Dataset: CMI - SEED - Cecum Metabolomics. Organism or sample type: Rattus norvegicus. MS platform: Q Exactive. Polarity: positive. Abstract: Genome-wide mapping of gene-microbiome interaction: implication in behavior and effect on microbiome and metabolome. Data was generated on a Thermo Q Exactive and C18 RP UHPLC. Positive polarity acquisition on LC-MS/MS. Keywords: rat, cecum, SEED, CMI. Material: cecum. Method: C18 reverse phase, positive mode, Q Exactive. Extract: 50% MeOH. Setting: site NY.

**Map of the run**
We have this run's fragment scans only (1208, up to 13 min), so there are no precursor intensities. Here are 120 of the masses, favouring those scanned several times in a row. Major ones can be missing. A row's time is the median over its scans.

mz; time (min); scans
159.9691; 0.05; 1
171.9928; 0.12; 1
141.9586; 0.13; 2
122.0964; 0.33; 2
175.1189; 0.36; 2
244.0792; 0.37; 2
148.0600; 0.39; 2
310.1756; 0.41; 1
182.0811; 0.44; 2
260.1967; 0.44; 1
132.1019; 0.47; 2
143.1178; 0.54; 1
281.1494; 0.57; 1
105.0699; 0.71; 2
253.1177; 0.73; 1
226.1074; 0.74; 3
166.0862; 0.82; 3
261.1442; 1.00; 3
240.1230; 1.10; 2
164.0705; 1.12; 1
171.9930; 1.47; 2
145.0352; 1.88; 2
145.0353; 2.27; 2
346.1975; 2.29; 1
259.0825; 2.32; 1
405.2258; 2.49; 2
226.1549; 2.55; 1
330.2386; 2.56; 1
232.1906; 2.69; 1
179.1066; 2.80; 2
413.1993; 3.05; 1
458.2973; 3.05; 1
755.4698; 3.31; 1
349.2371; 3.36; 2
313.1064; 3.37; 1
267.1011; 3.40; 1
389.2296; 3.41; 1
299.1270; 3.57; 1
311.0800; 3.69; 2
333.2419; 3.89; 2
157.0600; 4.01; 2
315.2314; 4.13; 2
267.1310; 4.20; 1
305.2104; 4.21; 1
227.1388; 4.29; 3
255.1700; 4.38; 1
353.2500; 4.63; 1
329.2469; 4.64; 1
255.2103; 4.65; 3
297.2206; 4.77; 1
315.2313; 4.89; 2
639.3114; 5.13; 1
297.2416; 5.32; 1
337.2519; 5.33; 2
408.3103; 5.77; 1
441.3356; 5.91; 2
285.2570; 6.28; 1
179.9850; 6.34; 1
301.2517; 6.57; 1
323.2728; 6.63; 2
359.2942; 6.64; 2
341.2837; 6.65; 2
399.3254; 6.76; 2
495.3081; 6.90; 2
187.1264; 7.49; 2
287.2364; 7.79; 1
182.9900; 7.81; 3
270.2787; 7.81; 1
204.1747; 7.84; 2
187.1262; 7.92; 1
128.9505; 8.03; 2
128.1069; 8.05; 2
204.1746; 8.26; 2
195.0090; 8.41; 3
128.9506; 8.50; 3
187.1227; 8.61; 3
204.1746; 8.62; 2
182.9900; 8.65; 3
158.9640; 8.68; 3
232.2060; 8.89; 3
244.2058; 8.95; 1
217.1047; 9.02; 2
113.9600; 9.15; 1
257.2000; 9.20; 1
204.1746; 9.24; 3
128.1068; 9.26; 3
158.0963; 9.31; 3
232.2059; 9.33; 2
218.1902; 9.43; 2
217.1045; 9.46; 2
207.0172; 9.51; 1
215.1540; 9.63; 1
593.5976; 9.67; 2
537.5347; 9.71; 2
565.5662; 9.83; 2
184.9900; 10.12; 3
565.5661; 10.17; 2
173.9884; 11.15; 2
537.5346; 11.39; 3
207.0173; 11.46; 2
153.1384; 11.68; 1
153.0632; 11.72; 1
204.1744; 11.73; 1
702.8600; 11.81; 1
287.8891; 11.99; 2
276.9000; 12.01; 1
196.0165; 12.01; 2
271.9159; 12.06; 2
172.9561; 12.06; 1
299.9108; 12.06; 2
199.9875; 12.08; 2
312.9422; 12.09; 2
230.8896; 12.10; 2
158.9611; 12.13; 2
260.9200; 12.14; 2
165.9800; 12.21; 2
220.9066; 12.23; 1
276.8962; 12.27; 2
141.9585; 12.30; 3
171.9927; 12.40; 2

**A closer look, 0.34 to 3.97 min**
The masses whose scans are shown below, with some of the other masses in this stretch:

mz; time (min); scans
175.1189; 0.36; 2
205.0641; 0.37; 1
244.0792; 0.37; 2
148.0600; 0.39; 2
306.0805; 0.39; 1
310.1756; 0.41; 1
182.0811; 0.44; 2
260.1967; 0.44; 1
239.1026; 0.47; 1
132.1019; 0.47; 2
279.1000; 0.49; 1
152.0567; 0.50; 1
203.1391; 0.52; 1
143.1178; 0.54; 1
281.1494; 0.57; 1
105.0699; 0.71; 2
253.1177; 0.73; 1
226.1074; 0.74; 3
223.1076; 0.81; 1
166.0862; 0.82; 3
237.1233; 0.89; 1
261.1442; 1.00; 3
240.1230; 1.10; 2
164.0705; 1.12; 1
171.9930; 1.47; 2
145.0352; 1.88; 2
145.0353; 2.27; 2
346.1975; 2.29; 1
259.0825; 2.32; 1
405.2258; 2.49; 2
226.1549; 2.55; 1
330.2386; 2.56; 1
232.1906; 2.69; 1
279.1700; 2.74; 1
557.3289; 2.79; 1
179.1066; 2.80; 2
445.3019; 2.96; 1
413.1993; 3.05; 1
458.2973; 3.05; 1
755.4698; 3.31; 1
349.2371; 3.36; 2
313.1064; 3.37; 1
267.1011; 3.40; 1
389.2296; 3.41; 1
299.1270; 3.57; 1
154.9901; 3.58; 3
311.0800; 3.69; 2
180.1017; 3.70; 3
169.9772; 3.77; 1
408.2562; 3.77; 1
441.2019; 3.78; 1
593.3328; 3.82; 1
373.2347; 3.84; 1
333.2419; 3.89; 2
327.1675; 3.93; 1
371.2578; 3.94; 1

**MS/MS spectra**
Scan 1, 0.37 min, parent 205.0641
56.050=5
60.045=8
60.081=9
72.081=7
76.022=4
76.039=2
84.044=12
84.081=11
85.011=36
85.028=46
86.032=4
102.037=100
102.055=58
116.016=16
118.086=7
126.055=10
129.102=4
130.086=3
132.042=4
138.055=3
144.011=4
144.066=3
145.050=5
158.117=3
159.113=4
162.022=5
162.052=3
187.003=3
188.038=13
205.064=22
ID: Composition C7H13N2O3S+; not identified further. Estimated probability 0.99. Class: Carboxylic acids and derivatives.
Ranked candidates for C7H12N2O3S [M+H]+:
  2-[(2-methyl-1,3-thiazolidine-4-carbonyl)amino]acetic acid, CC1NC(C(=O)NCC(=O)O)CS1 (0.08)
  C=CSCC(N)C(=O)NCC(=O)O (in silico) (0.04)
  other (0.88)
Peak formulas, by exact mass:
  56.050 = C3H6N+ (loss of C4H7NO3S)
  60.045 = C2H6NO+ (loss of C5H7NO2S)
  60.081 = C3H10N+ (loss of C4H3NO3S)
  72.081 = C4H10N+ (loss of C3H3NO3S)
  76.022 = C2H6NS+ (loss of C5H7NO3)
  84.044 = C4H6NO+ (loss of C3H7NO2S)
  84.081 = C5H10N+ (loss of C2H3NO3S)
  85.011 = C4H5S+ (loss of C3H8N2O3)
  85.028 = C4H5O2+ (loss of C3H8N2OS)
  102.037 = C4H8NS+ (loss of C3H5NO3)
  102.055 = C4H8NO2+ (loss of C3H5NOS)
  116.016 = C4H6NOS+ (loss of C3H7NO2)
  118.086 = C5H12NO2+ (loss of C2HNOS)
  126.055 = C6H8NO2+ (loss of CH5NOS)
  129.102 = C6H13N2O+ (loss of CO2S)
  144.011 = C5H6NO2S+ (loss of C2H7NO)
  162.022 = C5H8NO3S+ (loss of C2H5N)
  188.038 = C7H10NO3S+ (loss of NH3)
  205.064 = C7H13N2O3S+ precursor

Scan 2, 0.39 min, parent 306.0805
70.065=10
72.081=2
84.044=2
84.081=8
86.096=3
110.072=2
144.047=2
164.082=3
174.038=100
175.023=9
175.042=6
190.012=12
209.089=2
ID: C10H13N5NaO5+; most likely C10H13N5O5 as [M+Na]+. No structure assigned. Estimated probability 0.95.
Ranked candidates for C10H13N5O5 [M+Na]+:
  Guanosine, Nc1nc2c(ncn2C2OC(CO)C(O)C2O)c(=O)[nH]1 (0.23)
  O=c1[nH]c(NC2OCC(O)C(O)C2O)nc2nc[nH]c12 (0.08)
  other (0.69)
Peak formulas, by exact mass:
  70.065 = C4H8N+
  84.081 = C5H10N+
  174.038 = C5H5N5NaO+ (loss of C5H8O4)
  175.023 = C5H4N4NaO2+ (loss of C5H9NO3)

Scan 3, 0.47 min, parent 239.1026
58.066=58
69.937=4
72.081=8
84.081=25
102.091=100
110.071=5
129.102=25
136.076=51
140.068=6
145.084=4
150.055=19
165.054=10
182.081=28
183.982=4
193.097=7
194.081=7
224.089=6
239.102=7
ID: [M+H]+ of C11H14N2O4: Gly-Tyr, NCC(=O)NC(Cc1ccc(O)cc1)C(=O)O, or an isomer much like it. Estimated probability 0.92. Class: Carboxylic acids and derivatives.
Peak formulas, by exact mass:
  58.066 = C3H8N+ (loss of C8H7NO4)
  72.081 = C4H10N+ (loss of C7H5NO4)
  84.081 = C5H10N+ (loss of C6H5NO4)
  102.091 = C5H12NO+ (loss of C6H3NO3)
  136.076 = C8H10NO+ (loss of C3H5NO3)
  150.055 = C8H8NO2+ (loss of C3H7NO2)
  165.054 = C9H9O3+ (loss of C2H6N2O)
  182.081 = C9H12NO3+ (loss of C2H3NO)
  193.097 = C10H13N2O2+ (loss of CH2O2)
  194.081 = C10H12NO3+ (loss of CH3NO)
  239.102 = C11H15N2O4+ precursor

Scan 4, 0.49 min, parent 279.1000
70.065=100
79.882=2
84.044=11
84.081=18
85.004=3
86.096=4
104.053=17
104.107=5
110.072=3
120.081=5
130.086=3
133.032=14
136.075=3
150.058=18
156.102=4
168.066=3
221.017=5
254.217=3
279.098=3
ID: gamma-Glutamylmethionine, CSCCC(NC(=O)CCC(N)C(=O)O)C(=O)O; C10H18N2O5S, [M+H]+. No standard was run. Estimated probability 0.90. Class: Carboxylic acids and derivatives.
Ranked candidates for C10H18N2O5S [M+H]+:
  gamma-Glutamylmethionine, CSCCC(NC(=O)CCC(N)C(=O)O)C(=O)O (0.90)
  other (0.10)
Peak formulas, by exact mass:
  70.065 = C4H8N+
  84.044 = C4H6NO+ (loss of C6H13NO4S)
  84.081 = C5H10N+ (loss of C5H9NO5S)
  104.053 = C4H10NS+ (loss of C6H9NO5)
  104.107 = C5H14NO+ (loss of C5H5NO4S)
  120.081 = C8H10N+
  133.032 = C5H9O2S+ from *C(CCSC)C(=O)O
  150.058 = C5H12NO2S+ from *NC(CCSC)C(=O)O
  279.098 = C10H19N2O5S+ precursor

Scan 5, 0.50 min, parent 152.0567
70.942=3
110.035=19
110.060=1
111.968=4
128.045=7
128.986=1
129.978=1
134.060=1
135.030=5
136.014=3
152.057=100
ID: Composition C5H6N5O+; not identified further. Estimated probability 1.00. Class: Imidazopyrimidines.
Peak formulas, by exact mass:
  110.035 = C4H4N3O+ (loss of CH2N2)
  135.030 = C5H3N4O+ (loss of NH3)
  152.057 = C5H6N5O+ precursor

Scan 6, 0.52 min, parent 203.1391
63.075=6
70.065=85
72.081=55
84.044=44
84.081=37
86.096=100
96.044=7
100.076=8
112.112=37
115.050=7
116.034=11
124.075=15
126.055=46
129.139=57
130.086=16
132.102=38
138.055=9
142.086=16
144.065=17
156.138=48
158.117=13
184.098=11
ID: Composition C9H19N2O3+; not identified further. Estimated probability 0.97. Class: Carboxylic acids and derivatives.
Peak formulas, by exact mass:
  70.065 = C4H8N+ (loss of C5H11NO3)
  72.081 = C4H10N+ (loss of C5H9NO3)
  84.044 = C4H6NO+ (loss of C5H13NO2)
  84.081 = C5H10N+ (loss of C4H9NO3)
  86.096 = C5H12N+ (loss of C4H7NO3)
  96.044 = C5H6NO+
  100.076 = C5H10NO+ (loss of C4H9NO2)
  112.112 = C7H14N+ (loss of C2H5NO3)
  115.050 = C4H7N2O2+ (loss of C5H12O)
  116.034 = C4H6NO3+ (loss of C5H13N)
  124.075 = C7H10NO+
  126.055 = C6H8NO2+
  129.139 = C7H17N2+ (loss of C2H2O3)
  130.086 = C6H12NO2+ (loss of C3H7NO)
  132.102 = C6H14NO2+ (loss of C3H5NO)
  142.086 = C7H12NO2+ (loss of C2H7NO)
  144.065 = C6H10NO3+ (loss of C3H9N)
  158.117 = C8H16NO2+ (loss of CH3NO)

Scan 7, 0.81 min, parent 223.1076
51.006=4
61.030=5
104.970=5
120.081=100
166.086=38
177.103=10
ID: [M+H]+ of C11H14N2O3: Glycyl-phenylalanine, NCC(=O)NC(Cc1ccccc1)C(=O)O, or an isomer much like it. Estimated probability 0.93. Class: Carboxylic acids and derivatives.
Peak formulas, by exact mass:
  120.081 = C8H10N+ (loss of C3H5NO3)
  166.086 = C9H12NO2+ (loss of C2H3NO)
  177.103 = C10H13N2O+ (loss of CH2O2)

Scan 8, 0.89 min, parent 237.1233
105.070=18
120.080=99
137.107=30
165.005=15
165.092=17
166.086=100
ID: C12H17N2O3+; most likely C12H16N2O3 as [M+H]+. No structure assigned. Estimated probability 0.97.
Peak formulas, by exact mass:
  105.070 = C8H9+ (loss of C4H8N2O3)
  120.080 = C8H10N+ (loss of C4H7NO3)
  137.107 = C8H13N2+ (loss of C4H4O3)
  166.086 = C9H12NO2+ (loss of C3H5NO)

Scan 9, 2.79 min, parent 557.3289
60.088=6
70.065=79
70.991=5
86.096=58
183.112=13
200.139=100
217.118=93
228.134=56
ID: Composition C25H45N6O8+; not identified further. Estimated probability 0.93. Class: Polypeptides.
Peak formulas, by exact mass:
  70.065 = C4H8N+
  86.096 = C5H12N+
  183.112 = C9H15N2O2+
  200.139 = C9H18N3O2+
  217.118 = C9H17N2O4+
  228.134 = C10H18N3O3+

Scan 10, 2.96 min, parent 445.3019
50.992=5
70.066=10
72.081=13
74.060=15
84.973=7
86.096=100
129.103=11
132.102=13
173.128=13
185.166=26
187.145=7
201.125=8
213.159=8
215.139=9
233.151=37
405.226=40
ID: C21H41N4O6+; most likely C21H40N4O6 as [M+H]+. No structure assigned. Estimated probability 0.95.
Peak formulas, by exact mass:
  70.066 = C4H8N+
  72.081 = C4H10N+
  74.060 = C3H8NO+
  86.096 = C5H12N+
  129.103 = C6H13N2O+
  132.102 = C6H14NO2+
  173.128 = C8H17N2O2+
  185.166 = C10H21N2O+
  187.145 = C9H19N2O2+
  213.159 = C11H21N2O2+
  215.139 = C10H19N2O3+

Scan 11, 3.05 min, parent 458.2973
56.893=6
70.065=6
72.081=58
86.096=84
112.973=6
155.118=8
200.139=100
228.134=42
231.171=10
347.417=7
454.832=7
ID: C21H40N5O6+; most likely C21H39N5O6 as [M+H]+. No structure assigned. Estimated probability 0.96.
Peak formulas, by exact mass:
  70.065 = C4H8N+
  72.081 = C4H10N+
  86.096 = C5H12N+
  155.118 = C8H15N2O+
  200.139 = C9H18N3O2+
  228.134 = C10H18N3O3+
  231.171 = C11H23N2O3+

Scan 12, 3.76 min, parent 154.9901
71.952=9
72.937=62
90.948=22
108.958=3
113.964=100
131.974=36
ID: Likely inorganic or metal-containing ion. Estimated probability 0.80.

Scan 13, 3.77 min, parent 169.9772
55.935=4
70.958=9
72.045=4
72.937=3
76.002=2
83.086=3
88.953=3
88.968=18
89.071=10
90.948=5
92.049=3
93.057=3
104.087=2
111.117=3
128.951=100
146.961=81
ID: Likely inorganic or metal-containing ion. Estimated probability 0.80.

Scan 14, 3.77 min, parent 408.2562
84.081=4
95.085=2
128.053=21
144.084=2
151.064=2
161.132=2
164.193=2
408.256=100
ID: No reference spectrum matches. Ranked ion formulas (unconfirmed): C23H38NO3S+, score 0.76. Top candidate: [M+H]+ of C23H37NO3S. Assuming C23H38NO3S+: assigned ions: 161.132 C12H17+, 144.084 C7H14NS+, 128.053 C6H10NS+, 95.085 C7H11+, 84.081 C5H10N+.

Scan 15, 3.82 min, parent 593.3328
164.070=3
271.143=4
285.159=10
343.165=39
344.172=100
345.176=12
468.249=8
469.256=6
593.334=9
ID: C33H45N4O6+; most likely C33H44N4O6 as [M+H]+. No structure assigned. Estimated probability 0.74. Class: Tetrapyrroles and derivatives.
Ranked candidates for C33H44N4O6 [M+H]+:
  CCC1=C(C)C(Cc2[nH]c(C=C3N=C(CC4NC(=O)C(C)C4CC)C(C)=C3CCC(=O)O)c(CCC(=O)O)c2C)NC1=O (in silico) (0.16)
  other (0.84)
Peak formulas, by exact mass:
  271.143 = C16H19N2O2+
  285.159 = C17H21N2O2+
  343.165 = C19H23N2O4+
  344.172 = C19H24N2O4+•
  468.249 = C26H34N3O5+ (loss of C7H11NO)
  593.334 = C33H45N4O6+ precursor

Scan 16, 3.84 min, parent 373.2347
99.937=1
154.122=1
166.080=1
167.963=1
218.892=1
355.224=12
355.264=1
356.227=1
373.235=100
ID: C21H34NaO4+; most likely C21H34O4 as [M+Na]+. No structure assigned. Estimated probability 0.77.
Peak formulas, by exact mass:
  355.224 = C21H32NaO3+ (loss of H2O)
  373.235 = C21H34NaO4+ precursor

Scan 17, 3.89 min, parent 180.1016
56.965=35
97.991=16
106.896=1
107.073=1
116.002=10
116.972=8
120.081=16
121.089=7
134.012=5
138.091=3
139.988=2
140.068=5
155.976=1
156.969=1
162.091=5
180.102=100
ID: Composition C10H14NO2+; not identified further.

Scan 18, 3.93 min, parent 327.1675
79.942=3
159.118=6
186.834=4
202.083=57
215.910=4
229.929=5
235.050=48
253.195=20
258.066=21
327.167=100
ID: Tentative composition C17H24N2NaO3+. A better scan would help confirm this.

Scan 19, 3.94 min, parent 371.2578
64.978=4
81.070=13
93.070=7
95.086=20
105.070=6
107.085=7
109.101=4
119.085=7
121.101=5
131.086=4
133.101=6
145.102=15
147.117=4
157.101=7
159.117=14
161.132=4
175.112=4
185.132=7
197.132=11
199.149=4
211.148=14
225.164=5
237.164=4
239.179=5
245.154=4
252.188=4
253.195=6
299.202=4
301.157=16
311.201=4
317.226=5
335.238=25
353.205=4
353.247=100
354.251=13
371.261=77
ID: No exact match. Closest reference: Cygnocholic acid, CC(CCC(=O)O)C1CC(O)C2C3C(O)CC4CC(O)CCC4(C)C3CCC12C ([M+H-2H2O]+ 373.2737), shifted by -2.0157 (-H2). Ion formula C24H35O3+. Treat the relationship as a lead only.
Peak formulas, by exact mass:
  93.070 = C7H9+
  95.086 = C7H11+
  105.070 = C8H9+
  107.085 = C8H11+
  109.101 = C8H13+
  119.085 = C9H11+
  121.101 = C9H13+
  131.086 = C10H11+
  133.101 = C10H13+
  145.102 = C11H13+
  147.117 = C11H15+
  157.101 = C12H13+
  159.117 = C12H15+
  161.132 = C12H17+
  175.112 = C12H15O+ (loss of C12H20O2)
  185.132 = C14H17+ (loss of C10H18O3)
  197.132 = C15H17+ (loss of C9H18O3)
  199.149 = C15H19+ (loss of C9H16O3)
  211.148 = C16H19+ (loss of C8H16O3)
  225.164 = C17H21+ (loss of C7H14O3)
  237.164 = C18H21+ (loss of C6H14O3)
  239.179 = C18H23+ (loss of C6H12O3)
  245.154 = C16H21O2+ (loss of C8H14O)
  253.195 = C19H25+ (loss of C5H10O3)
  299.202 = C20H27O2+ (loss of C4H8O)
  311.201 = C21H27O2+ (loss of C3H8O)
  317.226 = C24H29+ (loss of 3 H2O)
  335.238 = C24H31O+ (loss of 2 H2O)
  353.247 = C24H33O2+ (loss of H2O)
  371.261 = C24H35O3+ precursor

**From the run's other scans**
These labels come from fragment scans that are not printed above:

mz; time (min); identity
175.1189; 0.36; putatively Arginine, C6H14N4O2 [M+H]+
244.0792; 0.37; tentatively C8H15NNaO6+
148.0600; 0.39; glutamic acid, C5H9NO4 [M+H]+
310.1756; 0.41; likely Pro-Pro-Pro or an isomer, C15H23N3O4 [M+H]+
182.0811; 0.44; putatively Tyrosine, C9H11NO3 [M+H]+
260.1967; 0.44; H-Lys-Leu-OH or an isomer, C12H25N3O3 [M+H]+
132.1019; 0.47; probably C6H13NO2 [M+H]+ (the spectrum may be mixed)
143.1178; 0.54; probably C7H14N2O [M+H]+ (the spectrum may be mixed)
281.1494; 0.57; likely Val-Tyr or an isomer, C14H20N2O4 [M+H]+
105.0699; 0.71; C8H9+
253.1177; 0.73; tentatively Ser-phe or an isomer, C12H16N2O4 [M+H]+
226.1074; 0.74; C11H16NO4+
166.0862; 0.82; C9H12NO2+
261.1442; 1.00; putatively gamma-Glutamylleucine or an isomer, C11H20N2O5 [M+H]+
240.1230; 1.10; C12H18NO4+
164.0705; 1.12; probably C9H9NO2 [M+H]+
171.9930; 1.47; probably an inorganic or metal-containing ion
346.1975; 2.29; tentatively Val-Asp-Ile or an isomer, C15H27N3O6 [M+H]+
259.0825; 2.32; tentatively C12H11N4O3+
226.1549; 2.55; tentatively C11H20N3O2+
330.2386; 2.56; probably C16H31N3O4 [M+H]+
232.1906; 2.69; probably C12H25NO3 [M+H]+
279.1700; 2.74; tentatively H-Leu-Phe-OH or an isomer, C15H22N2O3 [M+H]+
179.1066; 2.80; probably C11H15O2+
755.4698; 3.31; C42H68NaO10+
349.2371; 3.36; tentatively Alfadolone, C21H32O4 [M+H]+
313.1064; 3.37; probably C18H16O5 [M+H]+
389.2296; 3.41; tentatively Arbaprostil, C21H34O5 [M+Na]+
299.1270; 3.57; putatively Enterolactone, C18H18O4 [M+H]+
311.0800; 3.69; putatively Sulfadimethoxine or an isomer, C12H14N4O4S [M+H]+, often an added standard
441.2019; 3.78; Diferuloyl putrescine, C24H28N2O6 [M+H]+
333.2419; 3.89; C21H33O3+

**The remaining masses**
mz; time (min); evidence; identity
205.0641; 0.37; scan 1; C7H13N2O3S+
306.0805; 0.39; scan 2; probably C10H13N5O5 [M+Na]+
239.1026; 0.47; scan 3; Gly-Tyr or an isomer, C11H14N2O4 [M+H]+
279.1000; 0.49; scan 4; gamma-Glutamylmethionine, C10H18N2O5S [M+H]+
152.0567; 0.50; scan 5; C5H6N5O+
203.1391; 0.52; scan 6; C9H19N2O3+
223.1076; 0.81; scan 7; Glycyl-phenylalanine or an isomer, C11H14N2O3 [M+H]+
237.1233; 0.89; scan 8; probably C12H16N2O3 [M+H]+
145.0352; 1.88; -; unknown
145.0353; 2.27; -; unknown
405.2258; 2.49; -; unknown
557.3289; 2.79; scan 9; C25H45N6O8+
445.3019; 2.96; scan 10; probably C21H40N4O6 [M+H]+
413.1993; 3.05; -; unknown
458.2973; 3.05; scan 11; probably C21H39N5O6 [M+H]+
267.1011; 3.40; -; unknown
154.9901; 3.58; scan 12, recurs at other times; probably an inorganic or metal-containing ion (perhaps background, or a peak's tail)
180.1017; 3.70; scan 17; probably C10H14NO2+
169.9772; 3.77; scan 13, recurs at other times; probably an inorganic or metal-containing ion (perhaps background, or a peak's tail)
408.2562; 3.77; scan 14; unknown
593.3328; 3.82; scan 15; probably C33H44N4O6 [M+H]+
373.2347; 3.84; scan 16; probably C21H34O4 [M+Na]+
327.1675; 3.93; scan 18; tentatively C17H24N2NaO3+
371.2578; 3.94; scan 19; C24H35O3+